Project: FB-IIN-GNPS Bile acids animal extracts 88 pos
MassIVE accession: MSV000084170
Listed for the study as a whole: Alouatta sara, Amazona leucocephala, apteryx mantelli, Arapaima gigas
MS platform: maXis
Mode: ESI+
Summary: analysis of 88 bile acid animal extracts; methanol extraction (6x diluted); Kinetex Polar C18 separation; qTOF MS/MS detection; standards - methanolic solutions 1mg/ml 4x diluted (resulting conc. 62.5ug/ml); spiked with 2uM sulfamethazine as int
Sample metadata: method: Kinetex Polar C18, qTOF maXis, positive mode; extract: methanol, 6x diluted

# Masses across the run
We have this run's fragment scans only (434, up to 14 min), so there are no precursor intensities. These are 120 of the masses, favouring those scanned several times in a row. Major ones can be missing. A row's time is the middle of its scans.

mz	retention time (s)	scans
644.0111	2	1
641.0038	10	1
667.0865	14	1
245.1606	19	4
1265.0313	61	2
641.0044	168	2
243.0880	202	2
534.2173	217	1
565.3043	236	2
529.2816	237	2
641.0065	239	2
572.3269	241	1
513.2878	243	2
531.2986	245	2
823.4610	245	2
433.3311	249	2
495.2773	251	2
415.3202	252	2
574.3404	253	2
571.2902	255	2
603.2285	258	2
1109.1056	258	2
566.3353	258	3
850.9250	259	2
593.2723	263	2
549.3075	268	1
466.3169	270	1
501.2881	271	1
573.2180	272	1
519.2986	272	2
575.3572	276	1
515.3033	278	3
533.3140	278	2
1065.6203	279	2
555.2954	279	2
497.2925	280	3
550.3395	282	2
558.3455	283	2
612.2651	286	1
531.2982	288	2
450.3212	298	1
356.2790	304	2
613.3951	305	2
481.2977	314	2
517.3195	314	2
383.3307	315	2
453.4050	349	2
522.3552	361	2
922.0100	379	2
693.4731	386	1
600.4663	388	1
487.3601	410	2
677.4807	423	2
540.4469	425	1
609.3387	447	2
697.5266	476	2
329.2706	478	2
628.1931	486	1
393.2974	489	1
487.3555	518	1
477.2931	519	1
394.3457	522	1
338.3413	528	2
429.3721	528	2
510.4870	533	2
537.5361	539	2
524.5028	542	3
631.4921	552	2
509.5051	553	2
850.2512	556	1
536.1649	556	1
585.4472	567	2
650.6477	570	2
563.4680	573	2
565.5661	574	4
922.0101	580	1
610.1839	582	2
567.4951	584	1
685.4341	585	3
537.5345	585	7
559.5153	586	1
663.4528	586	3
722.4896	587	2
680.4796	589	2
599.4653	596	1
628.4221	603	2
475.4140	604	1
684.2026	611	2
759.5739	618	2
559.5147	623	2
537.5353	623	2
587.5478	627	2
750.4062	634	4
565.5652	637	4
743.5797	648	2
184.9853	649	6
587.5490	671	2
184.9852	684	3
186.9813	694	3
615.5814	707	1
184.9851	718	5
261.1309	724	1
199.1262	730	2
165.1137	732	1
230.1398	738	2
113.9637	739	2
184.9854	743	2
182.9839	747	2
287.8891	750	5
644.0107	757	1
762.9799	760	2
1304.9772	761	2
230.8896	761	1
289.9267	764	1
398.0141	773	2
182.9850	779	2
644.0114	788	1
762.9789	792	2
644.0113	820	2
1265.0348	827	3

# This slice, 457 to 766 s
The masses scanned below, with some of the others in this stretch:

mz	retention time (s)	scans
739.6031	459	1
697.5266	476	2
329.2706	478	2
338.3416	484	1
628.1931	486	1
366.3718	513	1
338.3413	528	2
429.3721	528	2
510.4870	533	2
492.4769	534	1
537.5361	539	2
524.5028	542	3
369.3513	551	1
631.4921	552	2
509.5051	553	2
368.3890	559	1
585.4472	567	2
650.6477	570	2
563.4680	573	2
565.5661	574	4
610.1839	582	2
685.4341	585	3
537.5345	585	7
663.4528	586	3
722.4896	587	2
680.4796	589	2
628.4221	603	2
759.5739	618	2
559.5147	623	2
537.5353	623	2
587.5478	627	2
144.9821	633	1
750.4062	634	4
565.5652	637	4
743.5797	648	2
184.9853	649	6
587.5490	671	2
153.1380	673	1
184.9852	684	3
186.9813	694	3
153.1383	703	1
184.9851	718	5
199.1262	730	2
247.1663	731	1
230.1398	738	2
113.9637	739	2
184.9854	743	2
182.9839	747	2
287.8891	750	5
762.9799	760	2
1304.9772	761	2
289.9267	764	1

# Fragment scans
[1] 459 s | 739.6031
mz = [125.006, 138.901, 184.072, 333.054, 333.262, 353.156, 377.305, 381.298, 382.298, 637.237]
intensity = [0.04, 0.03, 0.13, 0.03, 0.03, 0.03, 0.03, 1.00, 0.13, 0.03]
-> The ion is C42H84NaO8+.

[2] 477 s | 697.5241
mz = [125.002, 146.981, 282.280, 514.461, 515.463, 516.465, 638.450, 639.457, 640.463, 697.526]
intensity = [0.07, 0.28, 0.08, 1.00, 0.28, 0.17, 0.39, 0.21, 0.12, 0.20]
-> [M+Na]+ of SM 32:1;O2, C37H75N2O6P.
Assigned peaks:
146.981: C2H5NaO4P+
282.280: C18H36NO+
514.461: C34H60NO2+
638.450: C34H66NNaO6P+ (C3H9N lost)
697.526: C37H75N2NaO6P+ precursor

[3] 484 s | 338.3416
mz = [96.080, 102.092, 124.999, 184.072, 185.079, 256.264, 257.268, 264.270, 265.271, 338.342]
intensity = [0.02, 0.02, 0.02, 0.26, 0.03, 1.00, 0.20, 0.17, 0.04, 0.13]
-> The ion is C22H44NO+.
Assigned peaks:
256.264: C16H34NO+ (C6H10 lost)
338.342: C22H44NO+ precursor

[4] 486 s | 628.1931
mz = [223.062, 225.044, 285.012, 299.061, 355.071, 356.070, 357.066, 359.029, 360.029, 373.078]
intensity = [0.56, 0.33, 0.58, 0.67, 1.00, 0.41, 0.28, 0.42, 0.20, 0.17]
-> Reads as siloxane background ion.

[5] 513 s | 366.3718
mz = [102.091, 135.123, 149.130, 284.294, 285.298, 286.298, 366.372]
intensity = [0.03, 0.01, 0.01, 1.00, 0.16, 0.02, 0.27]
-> [M+H]+ of C24H47NO; probably N-cyclohexyloctadecanamide, CCCCCCCCCCCCCCCCCC(=O)NC1CCCCC1 or a near isomer. Class: Fatty Acyls.
Assigned peaks:
284.294: C18H38NO+ (C6H10 lost)
366.372: C24H48NO+ precursor

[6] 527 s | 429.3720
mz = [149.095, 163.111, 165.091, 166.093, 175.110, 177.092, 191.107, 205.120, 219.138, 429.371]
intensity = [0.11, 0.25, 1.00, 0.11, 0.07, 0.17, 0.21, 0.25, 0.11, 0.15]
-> Ion formula probably C29H49O2+. This scan alone may not settle the call.
Possible structures for C29H48O2 [M+H]+ (probability):
Cc1c(C)c2c(c(C)c1O)CCC(C)(C=CCC(C)CCCC(C)CCCC(C)C)O2: 0.11
not listed: 0.89
Assigned peaks:
163.111: C11H15O+
165.091: C10H13O2+
191.107: C12H15O2+
219.138: C14H19O2+
429.371: C29H49O2+ precursor

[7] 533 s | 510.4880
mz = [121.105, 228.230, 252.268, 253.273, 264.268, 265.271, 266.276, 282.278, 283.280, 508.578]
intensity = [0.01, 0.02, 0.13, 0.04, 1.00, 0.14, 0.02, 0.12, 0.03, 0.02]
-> Fragments are those of a ceramide. Mass fits Cer 18:1;O2/14:0, C32H63NO3, as [M+H]+.
Assigned peaks:
252.268: C17H34N+
264.268: C18H34N+
282.278: C18H36NO+

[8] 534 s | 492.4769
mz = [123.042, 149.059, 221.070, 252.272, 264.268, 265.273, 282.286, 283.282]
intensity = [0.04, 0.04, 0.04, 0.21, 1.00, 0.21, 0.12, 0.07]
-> Comes out with scan 7, and the two masses fit one molecule, C32H63NO3, as [M+H]+ there and [M+H-H2O]+ here. Fragments are those of a ceramide. Mass fits Cer 18:1;O2/14:0, C32H63NO3, as [M+H-H2O]+.
Assigned peaks:
264.268: C18H34N+

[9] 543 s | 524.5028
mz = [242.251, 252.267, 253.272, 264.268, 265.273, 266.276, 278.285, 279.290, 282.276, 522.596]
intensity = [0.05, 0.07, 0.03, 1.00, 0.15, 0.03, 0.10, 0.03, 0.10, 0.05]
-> Tentatively the lipid Cer 33:1;O2 (C33H65NO3, [M+H]+).
Assigned peaks:
252.267: C17H34N+
264.268: C18H34N+
278.285: C19H36N+

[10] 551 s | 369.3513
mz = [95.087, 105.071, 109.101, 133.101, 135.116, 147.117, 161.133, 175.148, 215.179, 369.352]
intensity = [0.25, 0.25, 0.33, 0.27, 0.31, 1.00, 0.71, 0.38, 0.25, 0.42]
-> The ion is C27H45+. Class: Steroids and steroid derivatives.
Assigned peaks:
109.101: C8H13+
133.101: C10H13+
135.116: C10H15+
147.117: C11H15+
161.133: C12H17+
175.148: C13H19+
215.179: C16H23+
369.352: C27H45+ precursor

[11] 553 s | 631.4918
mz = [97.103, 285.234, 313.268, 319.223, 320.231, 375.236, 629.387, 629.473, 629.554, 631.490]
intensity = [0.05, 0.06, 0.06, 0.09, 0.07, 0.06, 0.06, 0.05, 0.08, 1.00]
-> Ion formula probably C39H67O6+. The call may need more than this one scan.

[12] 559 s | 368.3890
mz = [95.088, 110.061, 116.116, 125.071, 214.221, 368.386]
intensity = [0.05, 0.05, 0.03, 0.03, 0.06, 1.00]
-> Ion formula probably C24H50NO+.

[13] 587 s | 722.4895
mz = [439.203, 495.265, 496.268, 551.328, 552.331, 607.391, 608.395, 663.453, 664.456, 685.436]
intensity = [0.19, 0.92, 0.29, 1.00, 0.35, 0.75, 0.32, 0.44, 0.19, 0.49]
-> Unknown.

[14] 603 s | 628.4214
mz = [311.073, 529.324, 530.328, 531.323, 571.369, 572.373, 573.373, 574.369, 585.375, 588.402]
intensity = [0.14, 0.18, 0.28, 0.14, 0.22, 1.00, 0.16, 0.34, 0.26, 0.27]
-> Formula candidates: C34H62NO7S+ 0.11.

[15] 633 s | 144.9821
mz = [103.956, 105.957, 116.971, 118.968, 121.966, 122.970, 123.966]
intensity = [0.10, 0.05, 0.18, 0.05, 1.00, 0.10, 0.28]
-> Reads as inorganic or metal-containing ion.

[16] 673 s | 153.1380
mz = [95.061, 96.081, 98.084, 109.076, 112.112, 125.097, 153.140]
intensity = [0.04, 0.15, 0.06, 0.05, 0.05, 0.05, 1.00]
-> The ion is C9H17N2+.
Assigned peaks:
95.061: C5H7N2+ (C4H10 lost)
96.081: C6H10N+ (C3H7N lost)
109.076: C6H9N2+ (C3H8 lost)
112.112: C7H14N+ (C2H3N lost)
153.140: C9H17N2+ precursor

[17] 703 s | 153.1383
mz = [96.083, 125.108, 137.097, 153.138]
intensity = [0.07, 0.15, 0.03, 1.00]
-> The ion is C9H17N2+. Class: Azepanes.
Assigned peaks:
125.108: C7H13N2+ (C2H4 lost)
153.138: C9H17N2+ precursor

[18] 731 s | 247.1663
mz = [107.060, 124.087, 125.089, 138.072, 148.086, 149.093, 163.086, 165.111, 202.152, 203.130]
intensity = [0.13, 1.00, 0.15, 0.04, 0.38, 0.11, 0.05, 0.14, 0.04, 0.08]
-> The ion is C12H19N6+. Another ion of the same compound would help confirm this.
Assigned peaks:
107.060: C6H7N2+
124.087: C6H10N3+
148.086: C8H10N3+ (C4H9N3 lost)

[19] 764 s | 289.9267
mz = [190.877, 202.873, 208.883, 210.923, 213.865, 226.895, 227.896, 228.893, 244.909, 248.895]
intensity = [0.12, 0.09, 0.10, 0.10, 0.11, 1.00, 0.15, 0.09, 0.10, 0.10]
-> Reads as inorganic or metal-containing ion.

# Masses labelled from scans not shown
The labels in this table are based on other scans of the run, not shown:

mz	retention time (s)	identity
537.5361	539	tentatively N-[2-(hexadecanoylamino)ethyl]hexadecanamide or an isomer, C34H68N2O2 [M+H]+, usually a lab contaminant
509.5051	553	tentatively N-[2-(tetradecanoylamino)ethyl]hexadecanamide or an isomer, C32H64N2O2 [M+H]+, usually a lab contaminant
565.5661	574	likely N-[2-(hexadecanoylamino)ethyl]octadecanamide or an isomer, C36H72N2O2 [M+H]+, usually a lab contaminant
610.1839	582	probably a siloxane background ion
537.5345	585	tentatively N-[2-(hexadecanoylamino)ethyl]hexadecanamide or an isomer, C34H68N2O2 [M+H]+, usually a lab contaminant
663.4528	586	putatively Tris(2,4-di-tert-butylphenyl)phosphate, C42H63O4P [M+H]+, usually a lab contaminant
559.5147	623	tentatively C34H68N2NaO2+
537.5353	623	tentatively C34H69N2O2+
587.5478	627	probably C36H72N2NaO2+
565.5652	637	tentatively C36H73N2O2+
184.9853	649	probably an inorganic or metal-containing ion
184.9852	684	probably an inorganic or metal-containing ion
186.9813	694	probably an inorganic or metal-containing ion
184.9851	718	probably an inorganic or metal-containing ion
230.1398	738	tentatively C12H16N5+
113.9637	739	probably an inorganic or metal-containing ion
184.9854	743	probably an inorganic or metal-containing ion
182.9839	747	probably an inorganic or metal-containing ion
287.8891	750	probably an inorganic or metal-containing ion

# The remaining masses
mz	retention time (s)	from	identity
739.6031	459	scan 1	C42H84NaO8+
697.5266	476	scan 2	SM 32:1;O2, C37H75N2O6P [M+Na]+
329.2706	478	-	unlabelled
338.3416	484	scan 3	C22H44NO+
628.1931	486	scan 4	probably a siloxane background ion
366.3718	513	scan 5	likely N-cyclohexyloctadecanamide or an isomer, C24H47NO [M+H]+, usually a lab contaminant
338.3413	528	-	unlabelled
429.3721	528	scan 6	tentatively C29H49O2+
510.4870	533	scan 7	Cer 18:1;O2/14:0, C32H63NO3 [M+H]+
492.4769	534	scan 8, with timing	probably [M+H-H2O]+ of the molecule that gives 510.4870 (Cer 18:1;O2/14:0)
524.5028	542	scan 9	tentatively Cer 33:1;O2, C33H65NO3 [M+H]+
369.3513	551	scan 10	C27H45+
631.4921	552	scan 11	tentatively C39H67O6+
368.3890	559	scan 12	tentatively C24H50NO+
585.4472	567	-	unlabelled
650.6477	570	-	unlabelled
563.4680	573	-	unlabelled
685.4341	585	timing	probably [M+Na]+ of the molecule that gives 663.4528 (putatively Tris(2,4-di-tert-butylphenyl)phosphate), usually a lab contaminant
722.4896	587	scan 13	unlabelled
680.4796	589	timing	probably [M+NH4]+ of the molecule that gives 663.4528 (putatively Tris(2,4-di-tert-butylphenyl)phosphate), usually a lab contaminant
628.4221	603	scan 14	unlabelled
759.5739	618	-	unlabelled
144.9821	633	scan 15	probably an inorganic or metal-containing ion
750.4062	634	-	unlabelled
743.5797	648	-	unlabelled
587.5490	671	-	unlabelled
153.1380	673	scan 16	C9H17N2+
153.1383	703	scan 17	C9H17N2+
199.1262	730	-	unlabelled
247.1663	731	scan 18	probably C12H19N6+
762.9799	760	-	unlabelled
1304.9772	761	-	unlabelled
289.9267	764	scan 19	probably an inorganic or metal-containing ion

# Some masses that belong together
- At 533 s, 2 masses probably come from one molecule, Cer 18:1;O2/14:0 (C32H63NO3): 510.4870 [M+H]+ and 492.4769 [M+H-H2O]+.
- At 586 s, 3 masses probably come from one molecule, putatively Tris(2,4-di-tert-butylphenyl)phosphate (C42H63O4P), usually a lab contaminant: 663.4528 [M+H]+, 685.4341 [M+Na]+ and 680.4796 [M+NH4]+.